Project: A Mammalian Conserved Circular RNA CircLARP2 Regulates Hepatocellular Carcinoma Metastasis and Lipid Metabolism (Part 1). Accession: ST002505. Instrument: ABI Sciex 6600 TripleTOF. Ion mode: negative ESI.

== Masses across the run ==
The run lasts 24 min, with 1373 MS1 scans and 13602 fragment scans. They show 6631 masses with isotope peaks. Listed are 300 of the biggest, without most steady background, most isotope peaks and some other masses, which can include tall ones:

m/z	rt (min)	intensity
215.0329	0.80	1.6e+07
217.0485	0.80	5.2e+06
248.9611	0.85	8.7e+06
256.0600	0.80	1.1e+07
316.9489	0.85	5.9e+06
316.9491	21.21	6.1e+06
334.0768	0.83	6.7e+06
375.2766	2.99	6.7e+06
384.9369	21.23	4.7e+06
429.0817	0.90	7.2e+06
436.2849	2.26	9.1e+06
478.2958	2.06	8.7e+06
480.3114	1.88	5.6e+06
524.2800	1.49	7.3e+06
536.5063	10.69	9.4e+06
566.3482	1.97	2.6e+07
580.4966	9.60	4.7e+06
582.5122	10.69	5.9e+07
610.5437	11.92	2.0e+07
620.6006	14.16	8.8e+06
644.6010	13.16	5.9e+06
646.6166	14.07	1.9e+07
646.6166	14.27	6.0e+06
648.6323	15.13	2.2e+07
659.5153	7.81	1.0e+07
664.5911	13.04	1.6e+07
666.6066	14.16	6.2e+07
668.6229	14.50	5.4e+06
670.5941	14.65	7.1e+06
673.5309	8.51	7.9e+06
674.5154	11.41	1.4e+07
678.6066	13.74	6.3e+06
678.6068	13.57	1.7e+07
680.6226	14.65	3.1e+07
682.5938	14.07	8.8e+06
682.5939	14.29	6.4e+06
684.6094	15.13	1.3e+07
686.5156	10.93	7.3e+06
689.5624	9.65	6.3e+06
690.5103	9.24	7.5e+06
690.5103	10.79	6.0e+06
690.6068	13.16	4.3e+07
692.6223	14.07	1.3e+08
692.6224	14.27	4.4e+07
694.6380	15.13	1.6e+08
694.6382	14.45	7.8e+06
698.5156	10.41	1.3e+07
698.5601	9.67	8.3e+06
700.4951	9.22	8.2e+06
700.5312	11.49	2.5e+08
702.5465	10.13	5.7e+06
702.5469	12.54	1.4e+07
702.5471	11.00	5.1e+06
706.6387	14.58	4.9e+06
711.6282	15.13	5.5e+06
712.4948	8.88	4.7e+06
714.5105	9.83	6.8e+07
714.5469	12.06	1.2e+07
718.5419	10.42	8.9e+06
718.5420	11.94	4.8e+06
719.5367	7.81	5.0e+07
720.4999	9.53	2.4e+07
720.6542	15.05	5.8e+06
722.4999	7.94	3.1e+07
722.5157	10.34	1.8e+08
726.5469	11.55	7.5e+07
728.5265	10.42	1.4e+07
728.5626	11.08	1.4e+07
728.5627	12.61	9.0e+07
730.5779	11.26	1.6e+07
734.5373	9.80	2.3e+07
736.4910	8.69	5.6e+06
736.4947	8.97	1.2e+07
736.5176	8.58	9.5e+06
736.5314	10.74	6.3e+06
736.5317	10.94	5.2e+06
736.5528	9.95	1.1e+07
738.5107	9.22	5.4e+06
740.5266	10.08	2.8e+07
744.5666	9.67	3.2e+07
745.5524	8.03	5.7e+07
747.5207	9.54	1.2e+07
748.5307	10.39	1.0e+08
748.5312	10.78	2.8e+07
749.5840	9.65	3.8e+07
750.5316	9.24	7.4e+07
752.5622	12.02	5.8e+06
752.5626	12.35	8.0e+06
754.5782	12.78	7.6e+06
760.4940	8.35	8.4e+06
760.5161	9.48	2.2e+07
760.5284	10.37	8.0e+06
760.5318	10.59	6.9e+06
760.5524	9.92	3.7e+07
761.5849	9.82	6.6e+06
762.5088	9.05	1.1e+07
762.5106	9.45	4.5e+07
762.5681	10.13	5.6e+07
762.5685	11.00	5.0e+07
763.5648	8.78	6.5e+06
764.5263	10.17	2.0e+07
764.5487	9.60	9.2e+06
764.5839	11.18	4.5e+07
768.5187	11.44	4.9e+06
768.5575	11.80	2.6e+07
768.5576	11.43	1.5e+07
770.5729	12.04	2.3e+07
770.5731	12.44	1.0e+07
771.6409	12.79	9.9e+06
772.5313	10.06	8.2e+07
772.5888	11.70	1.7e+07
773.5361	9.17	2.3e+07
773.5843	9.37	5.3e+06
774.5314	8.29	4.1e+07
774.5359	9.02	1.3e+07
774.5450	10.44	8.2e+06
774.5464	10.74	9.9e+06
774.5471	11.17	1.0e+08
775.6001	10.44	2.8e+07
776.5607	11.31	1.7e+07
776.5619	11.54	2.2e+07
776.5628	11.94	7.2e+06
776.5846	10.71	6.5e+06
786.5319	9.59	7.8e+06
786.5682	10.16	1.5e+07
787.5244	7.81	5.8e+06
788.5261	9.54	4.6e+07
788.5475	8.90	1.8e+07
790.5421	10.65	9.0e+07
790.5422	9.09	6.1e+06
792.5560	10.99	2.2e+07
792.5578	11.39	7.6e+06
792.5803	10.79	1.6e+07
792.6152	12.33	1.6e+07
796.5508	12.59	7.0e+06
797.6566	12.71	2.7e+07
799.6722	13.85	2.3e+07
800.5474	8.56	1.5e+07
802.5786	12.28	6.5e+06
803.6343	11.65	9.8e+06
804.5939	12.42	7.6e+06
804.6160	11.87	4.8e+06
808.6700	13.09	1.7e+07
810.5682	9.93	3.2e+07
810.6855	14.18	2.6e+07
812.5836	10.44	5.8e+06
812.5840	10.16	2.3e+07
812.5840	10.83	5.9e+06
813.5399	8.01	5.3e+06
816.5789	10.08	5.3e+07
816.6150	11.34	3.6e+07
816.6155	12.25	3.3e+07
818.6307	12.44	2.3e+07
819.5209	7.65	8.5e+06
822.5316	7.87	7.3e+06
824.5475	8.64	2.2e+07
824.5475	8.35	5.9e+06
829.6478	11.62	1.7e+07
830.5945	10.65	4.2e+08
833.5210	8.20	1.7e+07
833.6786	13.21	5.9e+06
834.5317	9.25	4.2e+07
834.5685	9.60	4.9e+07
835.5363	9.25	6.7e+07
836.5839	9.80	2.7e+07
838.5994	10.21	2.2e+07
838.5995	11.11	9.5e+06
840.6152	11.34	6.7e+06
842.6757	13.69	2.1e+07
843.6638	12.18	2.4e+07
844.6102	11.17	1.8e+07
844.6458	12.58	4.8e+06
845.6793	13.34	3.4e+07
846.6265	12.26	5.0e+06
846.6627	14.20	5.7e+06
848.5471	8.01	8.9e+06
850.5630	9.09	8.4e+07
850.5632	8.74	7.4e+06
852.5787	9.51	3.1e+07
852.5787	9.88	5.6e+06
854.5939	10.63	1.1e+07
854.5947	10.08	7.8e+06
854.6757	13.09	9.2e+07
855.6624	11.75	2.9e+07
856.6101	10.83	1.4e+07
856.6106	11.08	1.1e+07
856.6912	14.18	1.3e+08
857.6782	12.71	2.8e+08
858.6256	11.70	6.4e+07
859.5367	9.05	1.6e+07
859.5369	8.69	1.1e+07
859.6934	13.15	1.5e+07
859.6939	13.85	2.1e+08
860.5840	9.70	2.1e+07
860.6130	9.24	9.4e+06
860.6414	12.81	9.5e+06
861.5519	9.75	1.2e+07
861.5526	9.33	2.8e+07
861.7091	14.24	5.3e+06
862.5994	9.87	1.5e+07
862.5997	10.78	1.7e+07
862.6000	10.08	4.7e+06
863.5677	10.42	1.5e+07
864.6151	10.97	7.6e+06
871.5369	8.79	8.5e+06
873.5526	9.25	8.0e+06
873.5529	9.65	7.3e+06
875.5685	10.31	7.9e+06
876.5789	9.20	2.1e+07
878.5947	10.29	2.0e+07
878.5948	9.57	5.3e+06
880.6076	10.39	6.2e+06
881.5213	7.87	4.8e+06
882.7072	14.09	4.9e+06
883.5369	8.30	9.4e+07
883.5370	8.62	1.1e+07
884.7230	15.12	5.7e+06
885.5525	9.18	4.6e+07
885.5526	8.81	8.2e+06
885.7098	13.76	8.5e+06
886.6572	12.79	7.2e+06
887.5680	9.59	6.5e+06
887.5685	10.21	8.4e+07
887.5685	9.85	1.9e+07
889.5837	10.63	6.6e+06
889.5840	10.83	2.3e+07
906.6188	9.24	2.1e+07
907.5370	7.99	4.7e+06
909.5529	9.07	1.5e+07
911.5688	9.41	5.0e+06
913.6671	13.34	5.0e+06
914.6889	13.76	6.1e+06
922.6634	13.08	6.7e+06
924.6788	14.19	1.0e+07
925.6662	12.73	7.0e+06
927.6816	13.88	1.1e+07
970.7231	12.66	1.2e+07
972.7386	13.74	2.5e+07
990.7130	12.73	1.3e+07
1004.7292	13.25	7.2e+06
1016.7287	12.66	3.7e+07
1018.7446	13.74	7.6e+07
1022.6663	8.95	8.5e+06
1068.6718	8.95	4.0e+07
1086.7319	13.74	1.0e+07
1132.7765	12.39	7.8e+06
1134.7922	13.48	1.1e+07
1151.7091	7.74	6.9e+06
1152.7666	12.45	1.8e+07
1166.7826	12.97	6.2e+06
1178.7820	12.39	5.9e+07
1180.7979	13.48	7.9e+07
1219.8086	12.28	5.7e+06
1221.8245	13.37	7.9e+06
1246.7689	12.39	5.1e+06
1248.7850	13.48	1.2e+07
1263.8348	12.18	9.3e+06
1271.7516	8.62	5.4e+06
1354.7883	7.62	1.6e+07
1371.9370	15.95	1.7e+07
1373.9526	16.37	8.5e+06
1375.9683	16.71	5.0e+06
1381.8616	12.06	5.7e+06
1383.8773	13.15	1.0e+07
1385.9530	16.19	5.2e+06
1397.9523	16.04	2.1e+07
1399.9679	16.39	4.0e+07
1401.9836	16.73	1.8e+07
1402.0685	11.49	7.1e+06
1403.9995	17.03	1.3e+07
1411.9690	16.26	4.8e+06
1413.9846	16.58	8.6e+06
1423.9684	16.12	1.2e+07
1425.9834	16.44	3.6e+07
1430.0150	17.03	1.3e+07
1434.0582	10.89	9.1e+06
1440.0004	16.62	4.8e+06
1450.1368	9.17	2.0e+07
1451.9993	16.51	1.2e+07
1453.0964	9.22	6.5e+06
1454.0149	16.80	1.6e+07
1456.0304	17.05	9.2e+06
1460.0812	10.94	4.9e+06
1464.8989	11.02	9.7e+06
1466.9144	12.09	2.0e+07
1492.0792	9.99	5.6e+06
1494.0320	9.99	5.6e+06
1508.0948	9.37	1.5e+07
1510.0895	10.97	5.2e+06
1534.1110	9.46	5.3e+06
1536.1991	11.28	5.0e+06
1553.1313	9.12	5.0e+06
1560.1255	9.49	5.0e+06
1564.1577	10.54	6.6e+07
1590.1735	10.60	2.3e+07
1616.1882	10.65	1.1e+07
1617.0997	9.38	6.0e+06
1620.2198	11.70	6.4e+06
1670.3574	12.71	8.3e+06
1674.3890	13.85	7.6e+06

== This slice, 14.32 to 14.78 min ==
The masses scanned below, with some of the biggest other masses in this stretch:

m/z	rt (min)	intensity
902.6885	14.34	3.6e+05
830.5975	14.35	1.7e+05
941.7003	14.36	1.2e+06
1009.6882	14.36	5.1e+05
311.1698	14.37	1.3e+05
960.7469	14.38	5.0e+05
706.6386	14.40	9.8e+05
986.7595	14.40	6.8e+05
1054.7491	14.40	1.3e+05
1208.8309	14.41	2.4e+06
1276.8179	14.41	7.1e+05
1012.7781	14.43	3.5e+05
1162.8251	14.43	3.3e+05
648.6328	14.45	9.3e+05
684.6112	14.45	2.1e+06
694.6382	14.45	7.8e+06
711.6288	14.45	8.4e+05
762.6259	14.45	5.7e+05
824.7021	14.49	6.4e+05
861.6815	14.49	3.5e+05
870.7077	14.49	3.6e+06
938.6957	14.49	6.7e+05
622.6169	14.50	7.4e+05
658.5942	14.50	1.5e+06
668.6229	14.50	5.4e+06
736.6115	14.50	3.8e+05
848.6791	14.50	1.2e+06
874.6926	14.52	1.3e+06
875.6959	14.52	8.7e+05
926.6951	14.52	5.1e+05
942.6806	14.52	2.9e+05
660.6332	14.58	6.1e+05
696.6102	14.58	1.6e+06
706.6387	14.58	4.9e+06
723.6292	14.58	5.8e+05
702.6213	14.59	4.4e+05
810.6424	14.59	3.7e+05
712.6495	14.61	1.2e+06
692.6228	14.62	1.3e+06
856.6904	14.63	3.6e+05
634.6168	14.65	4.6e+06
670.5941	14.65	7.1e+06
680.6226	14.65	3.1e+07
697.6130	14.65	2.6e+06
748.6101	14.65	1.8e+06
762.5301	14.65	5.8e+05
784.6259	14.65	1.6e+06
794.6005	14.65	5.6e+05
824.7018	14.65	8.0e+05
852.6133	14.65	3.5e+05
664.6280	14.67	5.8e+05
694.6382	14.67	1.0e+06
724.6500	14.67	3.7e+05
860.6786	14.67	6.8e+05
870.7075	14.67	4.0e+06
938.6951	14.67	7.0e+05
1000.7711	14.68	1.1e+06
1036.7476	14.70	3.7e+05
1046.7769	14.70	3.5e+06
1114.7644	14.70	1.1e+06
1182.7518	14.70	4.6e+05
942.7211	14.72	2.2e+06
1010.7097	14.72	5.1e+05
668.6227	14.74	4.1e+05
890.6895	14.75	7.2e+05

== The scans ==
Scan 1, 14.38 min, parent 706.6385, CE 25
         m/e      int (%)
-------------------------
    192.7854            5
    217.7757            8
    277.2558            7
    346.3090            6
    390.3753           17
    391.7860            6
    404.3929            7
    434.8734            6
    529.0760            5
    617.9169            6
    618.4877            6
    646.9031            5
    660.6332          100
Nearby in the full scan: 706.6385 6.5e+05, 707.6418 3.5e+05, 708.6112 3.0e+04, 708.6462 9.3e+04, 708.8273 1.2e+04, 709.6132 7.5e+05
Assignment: Ion formula C44H84NO5-; adduct and structure open.
Peak assignments: 390.3753 = C26H48NO- | 660.6332 = C43H82NO3- loss of CH2O2

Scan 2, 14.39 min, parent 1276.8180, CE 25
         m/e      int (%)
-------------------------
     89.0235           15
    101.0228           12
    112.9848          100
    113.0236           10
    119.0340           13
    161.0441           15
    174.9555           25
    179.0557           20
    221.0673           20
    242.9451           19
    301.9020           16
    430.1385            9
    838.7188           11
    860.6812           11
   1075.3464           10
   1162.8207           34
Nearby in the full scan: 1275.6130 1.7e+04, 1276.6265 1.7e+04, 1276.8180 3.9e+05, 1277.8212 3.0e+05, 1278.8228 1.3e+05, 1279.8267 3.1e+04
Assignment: Ion formula probably C64H119NNaO22-. Another ion of the same compound would help confirm this.

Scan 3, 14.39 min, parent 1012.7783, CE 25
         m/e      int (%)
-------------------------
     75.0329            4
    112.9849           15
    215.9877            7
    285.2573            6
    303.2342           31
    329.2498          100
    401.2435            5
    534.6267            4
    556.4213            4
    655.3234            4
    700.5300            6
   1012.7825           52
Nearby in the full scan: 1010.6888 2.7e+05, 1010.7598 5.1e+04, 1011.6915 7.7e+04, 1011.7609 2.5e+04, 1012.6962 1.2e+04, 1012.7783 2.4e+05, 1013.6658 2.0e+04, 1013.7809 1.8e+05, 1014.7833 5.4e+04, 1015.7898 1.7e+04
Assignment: Likely formula C61H108NO8P ([M-H]-, ion C61H107NO8P-). Likely class: Glycerophospholipids.
Peak assignments: 303.2342 = C20H31O2- | 329.2498 = C22H33O2- | 700.5300 = C39H75NO7P- | 1012.7825 = C61H107NO8P- precursor
Ranked candidates for C61H108NO8P [M-H]-: CCCCC=CCCCCCCCCCCC=COCC(COP(=O)(O)OCCNC(=O)CCCCCCCCCCCCCCC)OC(=O)CCC=CCC=CCC=CCC=CCC=CCCCCC: 0.17 | CCCCCC=CCC=CCC=CCC=CCC=CCCC(=O)OC(COC=CCCCCCCCCCCCCCC)COP(=O)(O)OCCNC(=O)CCCCCCCC=CCCCCCCCC: 0.12 | something else: 0.71

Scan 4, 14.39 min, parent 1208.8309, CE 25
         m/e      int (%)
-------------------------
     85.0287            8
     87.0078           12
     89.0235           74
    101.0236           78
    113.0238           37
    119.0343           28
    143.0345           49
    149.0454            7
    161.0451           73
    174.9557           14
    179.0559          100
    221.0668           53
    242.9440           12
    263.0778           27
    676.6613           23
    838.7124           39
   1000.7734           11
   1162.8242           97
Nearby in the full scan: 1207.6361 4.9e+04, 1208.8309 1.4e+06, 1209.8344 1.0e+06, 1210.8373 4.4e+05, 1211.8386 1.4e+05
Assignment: Ion formula probably C63H118NO20-. A better scan would help confirm this.
Peak assignments: 113.0238 = C5H5O3- | 119.0343 = C4H7O4- | 143.0345 = C6H7O4- | 149.0454 = C5H9O5- | 161.0451 = C6H9O5- | 179.0559 = C6H11O6- | 221.0668 = C8H13O7- | 263.0778 = C10H15O8- | 1162.8242 = C62H116NO18- loss of CH2O2

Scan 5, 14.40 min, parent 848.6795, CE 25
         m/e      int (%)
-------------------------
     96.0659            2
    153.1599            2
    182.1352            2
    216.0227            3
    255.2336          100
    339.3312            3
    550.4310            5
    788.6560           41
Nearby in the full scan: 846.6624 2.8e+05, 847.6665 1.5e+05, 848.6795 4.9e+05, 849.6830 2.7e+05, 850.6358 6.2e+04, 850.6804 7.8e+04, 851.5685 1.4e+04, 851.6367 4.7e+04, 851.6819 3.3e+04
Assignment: Likely formula C46H94NO7P ([M+HCOO]-, ion C47H95NO9P-). Likely class: Glycerophospholipids.
Peak assignments: 255.2336 = C16H31O2- | 788.6560 = C45H91NO7P- loss of C2H4O2

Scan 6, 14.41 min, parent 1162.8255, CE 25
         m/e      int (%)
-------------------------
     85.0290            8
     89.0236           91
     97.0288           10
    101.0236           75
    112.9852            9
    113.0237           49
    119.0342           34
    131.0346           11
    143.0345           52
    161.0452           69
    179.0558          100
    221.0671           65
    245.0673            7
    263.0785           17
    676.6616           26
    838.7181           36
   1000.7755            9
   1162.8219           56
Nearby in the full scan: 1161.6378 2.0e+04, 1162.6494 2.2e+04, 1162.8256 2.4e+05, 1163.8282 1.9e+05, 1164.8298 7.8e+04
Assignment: Appears at about the same time as scan 2, which has this ion among its fragments, so it may be a piece broken off in the ion source. Going by this scan only: Ion formula probably C62H116NO18-.
Peak assignments: 85.0290 = C4H5O2- | 97.0288 = C5H5O2- | 131.0346 = C5H7O4- | 143.0345 = C6H7O4- | 161.0452 = C6H9O5- | 179.0558 = C6H11O6- | 221.0671 = C8H13O7- | 245.0673 = C10H13O7- | 263.0785 = C10H15O8- | 676.6616 = C44H86NO3- | 838.7181 = C50H96NO8- | 1162.8219 = C62H116NO18- precursor

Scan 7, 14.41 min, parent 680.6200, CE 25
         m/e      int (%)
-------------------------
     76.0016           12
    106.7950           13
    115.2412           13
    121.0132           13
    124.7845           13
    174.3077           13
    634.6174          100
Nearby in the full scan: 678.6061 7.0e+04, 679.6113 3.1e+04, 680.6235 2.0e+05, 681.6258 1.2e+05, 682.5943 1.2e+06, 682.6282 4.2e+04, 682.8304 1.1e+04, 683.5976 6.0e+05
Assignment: Ion formula probably C42H82NO5-. A better scan would help confirm this.
Peak assignments: 634.6174 = C41H80NO3- loss of CH2O2

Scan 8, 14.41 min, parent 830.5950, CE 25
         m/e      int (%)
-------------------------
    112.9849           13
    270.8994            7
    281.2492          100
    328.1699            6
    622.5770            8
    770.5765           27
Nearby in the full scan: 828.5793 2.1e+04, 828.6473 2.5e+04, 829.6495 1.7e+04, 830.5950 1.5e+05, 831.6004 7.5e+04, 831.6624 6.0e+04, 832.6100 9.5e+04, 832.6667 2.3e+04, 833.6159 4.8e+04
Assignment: Lipid: PC 18:1_18:1 (C44H84NO8P, [M+HCOO]-).
Peak assignments: 281.2492 = C18H33O2- | 328.1699 = C16H27NO4P-

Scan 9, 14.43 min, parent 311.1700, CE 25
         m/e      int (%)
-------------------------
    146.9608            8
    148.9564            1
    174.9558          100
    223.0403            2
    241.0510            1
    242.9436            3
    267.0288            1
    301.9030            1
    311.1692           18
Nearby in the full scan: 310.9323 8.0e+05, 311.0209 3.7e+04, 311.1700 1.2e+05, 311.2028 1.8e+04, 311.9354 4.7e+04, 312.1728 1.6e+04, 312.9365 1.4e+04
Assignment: Ion formula probably C17H27O3S-. The call may need more than this one scan. Some main peaks are unassigned, so the spectrum may be mixed. The spectrum may be mixed.

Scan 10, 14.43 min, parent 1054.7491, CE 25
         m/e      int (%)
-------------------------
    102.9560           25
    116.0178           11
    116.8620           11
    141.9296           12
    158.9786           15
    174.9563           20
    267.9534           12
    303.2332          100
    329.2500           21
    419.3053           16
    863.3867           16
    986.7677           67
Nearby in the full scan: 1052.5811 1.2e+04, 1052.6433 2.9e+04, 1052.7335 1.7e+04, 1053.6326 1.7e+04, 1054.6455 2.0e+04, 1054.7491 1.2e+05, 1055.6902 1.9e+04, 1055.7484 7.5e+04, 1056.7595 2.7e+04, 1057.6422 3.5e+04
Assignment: Ion formula probably C60H106NNaO10P-. Another ion of the same compound would help confirm this.
Peak assignments: 102.9560 = HNaO3P- | 303.2332 = C20H31O2- | 329.2500 = C22H33O2- | 419.3053 = C25H41NO4-•

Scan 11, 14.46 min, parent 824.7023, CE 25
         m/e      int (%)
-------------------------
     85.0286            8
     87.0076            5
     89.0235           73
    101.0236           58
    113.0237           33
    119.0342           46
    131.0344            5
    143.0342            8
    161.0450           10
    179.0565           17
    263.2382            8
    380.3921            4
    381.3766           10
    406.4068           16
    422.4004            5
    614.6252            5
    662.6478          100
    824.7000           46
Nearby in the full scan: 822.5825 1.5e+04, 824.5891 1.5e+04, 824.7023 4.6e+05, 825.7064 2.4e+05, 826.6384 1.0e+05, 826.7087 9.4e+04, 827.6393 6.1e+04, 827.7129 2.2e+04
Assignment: Likely formula C49H95NO8 ([M-H]-, ion C49H94NO8-).

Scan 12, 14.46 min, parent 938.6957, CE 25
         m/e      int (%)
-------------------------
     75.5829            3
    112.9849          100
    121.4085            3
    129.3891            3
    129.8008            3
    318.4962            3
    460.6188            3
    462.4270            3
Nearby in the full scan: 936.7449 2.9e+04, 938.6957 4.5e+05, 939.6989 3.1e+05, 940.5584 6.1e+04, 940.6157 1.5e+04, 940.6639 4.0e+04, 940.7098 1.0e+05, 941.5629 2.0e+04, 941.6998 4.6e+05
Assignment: Comes out with scan 11, and together they fit one molecule, C49H95NO8, as [M-H]- there and [M+CF3COO]- here. That would make the ion C51H95F3NO10-.

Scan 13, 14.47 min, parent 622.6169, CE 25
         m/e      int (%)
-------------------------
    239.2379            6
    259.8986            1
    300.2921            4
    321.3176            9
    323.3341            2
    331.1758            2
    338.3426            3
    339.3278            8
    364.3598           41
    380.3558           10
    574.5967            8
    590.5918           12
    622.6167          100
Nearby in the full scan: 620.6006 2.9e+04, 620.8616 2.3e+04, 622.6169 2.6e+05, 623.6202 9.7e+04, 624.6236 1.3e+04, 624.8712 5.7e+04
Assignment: Tentatively the lipid Cer 40:0;O2 (C40H81NO3, [M-H]-).
Peak assignments: 239.2379 = C16H31O- | 300.2921 = C18H38NO2- | 321.3176 = C22H41O- | 339.3278 = C22H43O2- | 364.3598 = C24H46NO- | 622.6167 = C40H80NO3- precursor

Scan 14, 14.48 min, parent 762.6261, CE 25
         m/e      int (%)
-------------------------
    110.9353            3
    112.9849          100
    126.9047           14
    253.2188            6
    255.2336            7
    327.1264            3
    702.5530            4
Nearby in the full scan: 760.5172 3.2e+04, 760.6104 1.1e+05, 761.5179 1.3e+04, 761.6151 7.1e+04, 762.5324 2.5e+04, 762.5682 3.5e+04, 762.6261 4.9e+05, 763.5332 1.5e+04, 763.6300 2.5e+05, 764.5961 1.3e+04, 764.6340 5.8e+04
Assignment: Probably Cer 42:1;O2, C42H83NO3, as [M+CF3COO]-. Another ion of the same compound would help confirm this.
Peak assignments: 112.9849 = C2F3O2- | 253.2188 = C16H29O2- | 255.2336 = C16H31O2-

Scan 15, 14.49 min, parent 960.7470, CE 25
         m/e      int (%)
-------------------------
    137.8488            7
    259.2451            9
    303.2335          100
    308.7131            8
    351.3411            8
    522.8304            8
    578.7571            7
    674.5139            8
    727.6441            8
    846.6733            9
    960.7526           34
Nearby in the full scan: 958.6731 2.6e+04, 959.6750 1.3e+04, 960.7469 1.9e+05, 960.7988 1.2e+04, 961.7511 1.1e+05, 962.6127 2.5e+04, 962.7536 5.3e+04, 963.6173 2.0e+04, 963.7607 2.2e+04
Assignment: Ion formula C57H103NO8P-; adduct and structure open.
Peak assignments: 303.2335 = C20H31O2- | 674.5139 = C37H73NO7P- | 960.7526 = C57H103NO8P- precursor

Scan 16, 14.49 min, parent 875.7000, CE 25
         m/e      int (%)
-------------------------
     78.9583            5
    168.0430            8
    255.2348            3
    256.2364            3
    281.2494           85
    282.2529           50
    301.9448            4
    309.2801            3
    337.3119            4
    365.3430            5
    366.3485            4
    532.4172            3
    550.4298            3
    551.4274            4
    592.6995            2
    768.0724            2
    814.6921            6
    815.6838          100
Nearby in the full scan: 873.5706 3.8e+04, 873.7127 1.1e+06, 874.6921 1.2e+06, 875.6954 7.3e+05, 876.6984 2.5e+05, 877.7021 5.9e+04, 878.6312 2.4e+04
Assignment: Ion formula probably C49H97NO9P-. What was isolated is the M+1 isotope of that ion.

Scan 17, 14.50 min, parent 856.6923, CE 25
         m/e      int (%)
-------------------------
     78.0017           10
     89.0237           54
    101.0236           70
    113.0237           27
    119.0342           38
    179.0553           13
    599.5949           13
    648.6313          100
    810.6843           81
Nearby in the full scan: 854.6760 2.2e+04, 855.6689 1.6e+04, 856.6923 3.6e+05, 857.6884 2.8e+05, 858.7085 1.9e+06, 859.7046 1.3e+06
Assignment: Ion formula C49H94NO10-; adduct and structure open.
Peak assignments: 89.0237 = C3H5O3- | 648.6313 = C42H82NO3- | 810.6843 = C48H92NO8- loss of CH2O2

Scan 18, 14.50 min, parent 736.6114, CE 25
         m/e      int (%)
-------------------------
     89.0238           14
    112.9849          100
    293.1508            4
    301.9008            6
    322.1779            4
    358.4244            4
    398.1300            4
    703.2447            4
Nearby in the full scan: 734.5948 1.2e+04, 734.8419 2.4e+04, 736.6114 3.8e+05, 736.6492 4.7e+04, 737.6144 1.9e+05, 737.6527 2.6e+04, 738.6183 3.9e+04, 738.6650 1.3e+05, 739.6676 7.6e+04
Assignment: Comes out with scan 13, and the two masses fit one molecule, C40H81NO3, as [M-H]- there and [M+CF3COO]- here. So this ion is probably C42H81F3NO5-.

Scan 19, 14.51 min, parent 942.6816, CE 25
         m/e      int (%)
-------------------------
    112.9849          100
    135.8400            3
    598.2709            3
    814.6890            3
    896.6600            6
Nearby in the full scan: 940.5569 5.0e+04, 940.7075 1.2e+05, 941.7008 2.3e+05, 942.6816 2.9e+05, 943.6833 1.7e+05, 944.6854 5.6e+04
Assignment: Ion formula probably C50H98NNaO11P-. Another ion of the same compound would help confirm this.

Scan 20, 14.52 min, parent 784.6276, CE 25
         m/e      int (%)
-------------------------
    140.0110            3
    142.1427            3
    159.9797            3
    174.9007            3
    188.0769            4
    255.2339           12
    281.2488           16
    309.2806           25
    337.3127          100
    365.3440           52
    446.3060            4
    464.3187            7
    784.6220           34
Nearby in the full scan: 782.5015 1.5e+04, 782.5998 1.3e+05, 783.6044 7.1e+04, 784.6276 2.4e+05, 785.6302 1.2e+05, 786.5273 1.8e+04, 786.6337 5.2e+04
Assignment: Ion formula C45H87NO7P-; adduct and structure open. Likely class: Glycerophospholipids.
Peak assignments: 255.2339 = C16H31O2- | 281.2488 = C18H33O2- | 309.2806 = C20H37O2- | 337.3127 = C22H41O2- | 365.3440 = C24H45O2- | 446.3060 = C23H45NO5P- | 784.6220 = C45H87NO7P- precursor

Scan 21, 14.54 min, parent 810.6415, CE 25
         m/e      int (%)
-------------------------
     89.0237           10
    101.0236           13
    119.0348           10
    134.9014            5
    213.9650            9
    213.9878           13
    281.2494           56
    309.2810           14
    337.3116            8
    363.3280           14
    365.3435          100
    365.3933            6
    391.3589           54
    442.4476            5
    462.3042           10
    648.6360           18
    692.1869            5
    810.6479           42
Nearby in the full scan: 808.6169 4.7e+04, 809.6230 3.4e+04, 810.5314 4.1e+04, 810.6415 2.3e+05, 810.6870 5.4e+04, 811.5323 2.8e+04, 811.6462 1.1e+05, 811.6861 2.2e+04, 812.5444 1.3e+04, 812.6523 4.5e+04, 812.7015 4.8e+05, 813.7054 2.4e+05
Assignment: Likely formula C47H90NO7P ([M-H]-, ion C47H89NO7P-). Likely class: Glycerophospholipids.
Peak assignments: 89.0237 = C3H5O3- | 119.0348 = C4H7O4- | 281.2494 = C18H33O2- | 309.2810 = C20H37O2- | 337.3116 = C22H41O2- | 363.3280 = C24H43O2- | 365.3435 = C24H45O2- | 391.3589 = C26H47O2- | 810.6479 = C47H89NO7P- precursor

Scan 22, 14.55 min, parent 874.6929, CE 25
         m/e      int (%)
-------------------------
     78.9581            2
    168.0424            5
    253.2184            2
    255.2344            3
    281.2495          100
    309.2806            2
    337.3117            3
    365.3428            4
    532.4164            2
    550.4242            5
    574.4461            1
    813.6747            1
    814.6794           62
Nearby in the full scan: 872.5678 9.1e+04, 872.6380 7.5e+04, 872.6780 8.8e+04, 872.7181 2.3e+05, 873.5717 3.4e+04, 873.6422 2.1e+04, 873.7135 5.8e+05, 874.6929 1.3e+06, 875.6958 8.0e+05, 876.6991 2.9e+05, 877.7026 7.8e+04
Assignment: Tentatively the lipid PC O-40:1 (C48H96NO7P, [M+HCOO]-).
Peak assignments: 281.2495 = C18H33O2- | 365.3428 = C24H45O2- | 550.4242 = C29H61NO6P-

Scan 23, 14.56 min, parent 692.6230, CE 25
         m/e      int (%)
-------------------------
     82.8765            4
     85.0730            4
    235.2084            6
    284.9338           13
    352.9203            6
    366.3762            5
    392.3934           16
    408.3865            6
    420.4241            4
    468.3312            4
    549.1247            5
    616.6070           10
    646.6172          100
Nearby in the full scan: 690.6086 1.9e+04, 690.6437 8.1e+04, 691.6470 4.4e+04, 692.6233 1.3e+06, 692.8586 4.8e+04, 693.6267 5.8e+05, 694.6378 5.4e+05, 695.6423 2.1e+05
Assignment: Ion formula C43H82NO5-; adduct and structure open.
Peak assignments: 366.3762 = C24H48NO- | 408.3865 = C26H50NO2- | 616.6070 = C41H78NO2- loss of C2H4O3 | 646.6172 = C42H80NO3- loss of CH2O2

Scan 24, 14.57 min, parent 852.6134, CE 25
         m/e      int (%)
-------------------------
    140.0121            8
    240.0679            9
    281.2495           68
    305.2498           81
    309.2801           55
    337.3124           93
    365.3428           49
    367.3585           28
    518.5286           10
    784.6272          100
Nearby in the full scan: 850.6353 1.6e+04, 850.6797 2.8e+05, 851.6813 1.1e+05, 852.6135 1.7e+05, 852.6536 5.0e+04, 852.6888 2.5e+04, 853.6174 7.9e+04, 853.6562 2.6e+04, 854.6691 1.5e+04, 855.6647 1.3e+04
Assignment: Ion formula probably C46H88NNaO9P-. Another ion of the same compound would help confirm this.
Peak assignments: 240.0679 = C14H10NO3- | 281.2495 = C18H33O2- | 305.2498 = C20H33O2- | 309.2801 = C20H37O2- | 337.3124 = C22H41O2- | 365.3428 = C24H45O2- | 367.3585 = C24H47O2- | 518.5286 = C33H69NNaO-

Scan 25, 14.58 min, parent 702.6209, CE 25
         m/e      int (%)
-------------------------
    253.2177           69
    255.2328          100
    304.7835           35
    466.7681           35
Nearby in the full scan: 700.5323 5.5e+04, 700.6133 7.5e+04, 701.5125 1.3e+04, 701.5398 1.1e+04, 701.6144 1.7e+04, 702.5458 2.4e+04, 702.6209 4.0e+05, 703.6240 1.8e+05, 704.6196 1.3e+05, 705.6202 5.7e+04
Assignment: Tentatively the lipid Cer 42:0;O3 (C42H85NO4, [M+Cl]-). Another ion of the same compound would help confirm this.
Peak assignments: 253.2177 = C16H29O2- | 255.2328 = C16H31O2-

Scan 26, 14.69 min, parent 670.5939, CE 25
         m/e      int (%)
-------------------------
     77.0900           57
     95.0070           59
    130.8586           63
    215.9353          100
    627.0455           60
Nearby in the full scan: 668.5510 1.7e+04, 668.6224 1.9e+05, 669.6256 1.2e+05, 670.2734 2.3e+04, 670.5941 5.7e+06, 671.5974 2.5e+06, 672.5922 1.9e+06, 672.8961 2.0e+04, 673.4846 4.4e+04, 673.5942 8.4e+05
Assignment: This mass peaks at the same time as that of scan 7, and the two masses fit one molecule, C41H81NO3, as [M+HCOO]- there and [M+Cl]- here. The ion is then C41H81ClNO3-.

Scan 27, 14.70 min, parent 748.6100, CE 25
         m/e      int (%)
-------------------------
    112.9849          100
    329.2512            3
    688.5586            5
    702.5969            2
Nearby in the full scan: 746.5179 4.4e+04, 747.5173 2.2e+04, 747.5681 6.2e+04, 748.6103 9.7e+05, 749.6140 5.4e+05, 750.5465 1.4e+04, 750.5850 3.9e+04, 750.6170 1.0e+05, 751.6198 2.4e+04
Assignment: This mass peaks at the same time as that of scan 7, and together they fit one molecule, C41H81NO3, as [M+HCOO]- there and [M+HCOO+HCOONa]- here. The ion is then C43H83NNaO7-.

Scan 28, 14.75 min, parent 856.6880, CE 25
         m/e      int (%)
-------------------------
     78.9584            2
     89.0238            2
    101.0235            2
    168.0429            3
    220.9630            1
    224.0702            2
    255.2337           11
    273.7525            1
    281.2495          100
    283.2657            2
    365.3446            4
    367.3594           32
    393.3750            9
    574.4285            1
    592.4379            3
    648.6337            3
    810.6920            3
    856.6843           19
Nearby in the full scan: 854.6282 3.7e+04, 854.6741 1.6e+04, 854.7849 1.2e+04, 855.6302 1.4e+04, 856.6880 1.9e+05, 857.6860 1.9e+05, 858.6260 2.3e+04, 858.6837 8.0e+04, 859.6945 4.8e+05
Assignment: Ion formula probably C49H94NO10-. A better scan would help confirm this.
Peak assignments: 255.2337 = C16H31O2- | 281.2495 = C18H33O2- | 367.3594 = C24H47O2- | 393.3750 = C26H49O2- | 856.6843 = C49H94NO10- precursor

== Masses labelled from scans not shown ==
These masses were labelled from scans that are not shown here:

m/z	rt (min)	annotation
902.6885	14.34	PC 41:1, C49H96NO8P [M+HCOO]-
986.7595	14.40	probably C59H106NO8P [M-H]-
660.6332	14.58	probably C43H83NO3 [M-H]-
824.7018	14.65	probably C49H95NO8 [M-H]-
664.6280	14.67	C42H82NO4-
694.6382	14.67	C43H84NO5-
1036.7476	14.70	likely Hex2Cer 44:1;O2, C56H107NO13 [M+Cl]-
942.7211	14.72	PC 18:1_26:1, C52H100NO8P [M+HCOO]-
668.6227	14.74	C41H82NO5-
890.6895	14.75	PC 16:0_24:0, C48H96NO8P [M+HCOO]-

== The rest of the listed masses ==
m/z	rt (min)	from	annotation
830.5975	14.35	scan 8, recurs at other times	PC 18:1_18:1, C44H84NO8P [M+HCOO]- (perhaps background, or a peak's tail)
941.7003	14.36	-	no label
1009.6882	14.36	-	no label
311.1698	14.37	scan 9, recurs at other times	tentatively C17H27O3S- (the spectrum may be mixed) (perhaps background, or a peak's tail)
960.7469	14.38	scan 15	C57H103NO8P-
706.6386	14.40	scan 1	C44H84NO5-
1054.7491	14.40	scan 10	tentatively C60H106NNaO10P-
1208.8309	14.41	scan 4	tentatively C63H118NO20-, which with 1162.8251 and 1276.8179 fits [M+HCOO]- of C62H117NO18
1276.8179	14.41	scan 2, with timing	probably [M+HCOO+HCOONa]- of the molecule that gives 1208.8309 (tentatively C62H117NO18)
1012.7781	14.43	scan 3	probably C61H108NO8P [M-H]-
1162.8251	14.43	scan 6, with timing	probably [M-H]- of the molecule that gives 1208.8309 (tentatively C62H117NO18)
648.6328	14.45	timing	probably [M-H]- of the molecule that gives 762.6259 (likely Cer 42:1;O2)
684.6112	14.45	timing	probably [M+Cl]- of the molecule that gives 762.6259 (likely Cer 42:1;O2)
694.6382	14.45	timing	probably [M+HCOO]- of the molecule that gives 762.6259 (likely Cer 42:1;O2)
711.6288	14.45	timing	probably [M+NO3]- of the molecule that gives 762.6259 (likely Cer 42:1;O2)
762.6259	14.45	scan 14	likely Cer 42:1;O2, C42H83NO3 [M+CF3COO]-
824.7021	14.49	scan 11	probably C49H95NO8 [M-H]-
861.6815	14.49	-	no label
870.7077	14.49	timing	probably [M+HCOO]- of the molecule that gives 824.7021 (C49H95NO8)
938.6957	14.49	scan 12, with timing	probably [M+CF3COO]- of the molecule that gives 824.7021 (C49H95NO8)
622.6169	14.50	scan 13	tentatively Cer 40:0;O2, C40H81NO3 [M-H]-
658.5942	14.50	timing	probably [M+Cl]- of the molecule that gives 622.6169 (tentatively Cer 40:0;O2)
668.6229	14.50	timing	probably [M+HCOO]- of the molecule that gives 622.6169 (tentatively Cer 40:0;O2)
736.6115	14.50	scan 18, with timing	probably [M+CF3COO]- of the molecule that gives 622.6169 (tentatively Cer 40:0;O2)
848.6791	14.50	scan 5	probably C46H94NO7P [M+HCOO]-
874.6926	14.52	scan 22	tentatively PC O-40:1, C48H96NO7P [M+HCOO]-
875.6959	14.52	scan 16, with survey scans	probably an isotope peak of 874.6926
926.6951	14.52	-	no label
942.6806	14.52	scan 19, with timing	probably [M+HCOO+HCOONa]- of the molecule that gives 874.6926 (tentatively PC O-40:1)
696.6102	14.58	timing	probably [M+Cl]- of the molecule that gives 660.6332 (C43H83NO3)
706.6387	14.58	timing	probably [M+HCOO]- of the molecule that gives 660.6332 (C43H83NO3)
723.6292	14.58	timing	probably [M+NO3]- of the molecule that gives 660.6332 (C43H83NO3)
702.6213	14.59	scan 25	tentatively Cer 42:0;O3, C42H85NO4 [M+Cl]-
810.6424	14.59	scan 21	probably C47H90NO7P [M-H]-
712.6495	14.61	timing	probably [M+HCOO]- of the molecule that gives 702.6213 (tentatively Cer 42:0;O3)
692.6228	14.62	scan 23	C43H82NO5-
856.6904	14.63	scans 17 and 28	C49H94NO10-
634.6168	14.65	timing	probably [M-H]- of the molecule that gives 680.6226 (tentatively C41H81NO3)
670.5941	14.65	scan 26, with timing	probably [M+Cl]- of the molecule that gives 680.6226 (tentatively C41H81NO3)
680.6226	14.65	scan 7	tentatively C42H82NO5-, which with 634.6168, 670.5941, 697.6130 and 748.6101 fits [M+HCOO]- of C41H81NO3
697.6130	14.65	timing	probably [M+NO3]- of the molecule that gives 680.6226 (tentatively C41H81NO3)
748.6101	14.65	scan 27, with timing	probably [M+HCOO+HCOONa]- of the molecule that gives 680.6226 (tentatively C41H81NO3)
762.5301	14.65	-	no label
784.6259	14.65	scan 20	C45H87NO7P-
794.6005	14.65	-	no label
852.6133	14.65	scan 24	tentatively C46H88NNaO9P-
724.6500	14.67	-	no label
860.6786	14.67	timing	probably [M+Cl]- of the molecule that gives 824.7018 (C49H95NO8)
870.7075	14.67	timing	probably [M+HCOO]- of the molecule that gives 824.7018 (C49H95NO8)
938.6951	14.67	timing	probably [M+CF3COO]- of the molecule that gives 824.7018 (C49H95NO8)
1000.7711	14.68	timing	probably [M-H]- of the molecule that gives 1036.7476 (likely Hex2Cer 44:1;O2)
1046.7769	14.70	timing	probably [M+HCOO]- of the molecule that gives 1036.7476 (likely Hex2Cer 44:1;O2)
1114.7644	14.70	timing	probably [M+CF3COO]- of the molecule that gives 1036.7476 (likely Hex2Cer 44:1;O2)
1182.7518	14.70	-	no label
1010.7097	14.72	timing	probably [M+HCOO+HCOONa]- of the molecule that gives 942.7211 (PC 18:1_26:1)

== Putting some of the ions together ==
- At 14.41 min, 3 masses probably come from one molecule, C62H117NO18: 1208.8309 [M+HCOO]-, 1162.8251 [M-H]- and 1276.8179 [M+HCOO+HCOONa]-.
- At 14.45 min, 5 masses probably come from one molecule, likely Cer 42:1;O2 (C42H83NO3): 762.6259 [M+CF3COO]-, 648.6328 [M-H]-, 694.6382 [M+HCOO]-, 684.6112 [M+Cl]- and 711.6288 [M+NO3]-.
- At 14.49 min, 3 masses probably come from one molecule, C49H95NO8: 824.7021 [M-H]-, 870.7077 [M+HCOO]- and 938.6957 [M+CF3COO]-.
- At 14.50 min, 4 masses probably come from one molecule, tentatively Cer 40:0;O2 (C40H81NO3): 622.6169 [M-H]-, 668.6229 [M+HCOO]-, 658.5942 [M+Cl]- and 736.6115 [M+CF3COO]-.
- At 14.52 min, 2 masses probably come from one molecule, tentatively PC O-40:1 (C48H96NO7P): 874.6926 [M+HCOO]- and 942.6806 [M+HCOO+HCOONa]-.
- At 14.58 min, 4 masses probably come from one molecule, C43H83NO3: 660.6332 [M-H]-, 706.6387 [M+HCOO]-, 696.6102 [M+Cl]- and 723.6292 [M+NO3]-.
- At 14.59 min, 2 masses probably come from one molecule, tentatively Cer 42:0;O3 (C42H85NO4): 702.6213 [M+Cl]- and 712.6495 [M+HCOO]-.
- At 14.65 min, 4 masses probably come from one molecule, C49H95NO8: 824.7018 [M-H]-, 870.7075 [M+HCOO]-, 860.6786 [M+Cl]- and 938.6951 [M+CF3COO]-.
- At 14.65 min, 5 masses probably come from one molecule, C41H81NO3: 680.6226 [M+HCOO]-, 634.6168 [M-H]-, 670.5941 [M+Cl]-, 697.6130 [M+NO3]- and 748.6101 [M+HCOO+HCOONa]-.
- At 14.70 min, 4 masses probably come from one molecule, likely Hex2Cer 44:1;O2 (C56H107NO13): 1036.7476 [M+Cl]-, 1000.7711 [M-H]-, 1046.7769 [M+HCOO]- and 1114.7644 [M+CF3COO]-.
- At 14.72 min, 2 masses probably come from one molecule, PC 18:1_26:1 (C52H100NO8P): 942.7211 [M+HCOO]- and 1010.7097 [M+HCOO+HCOONa]-.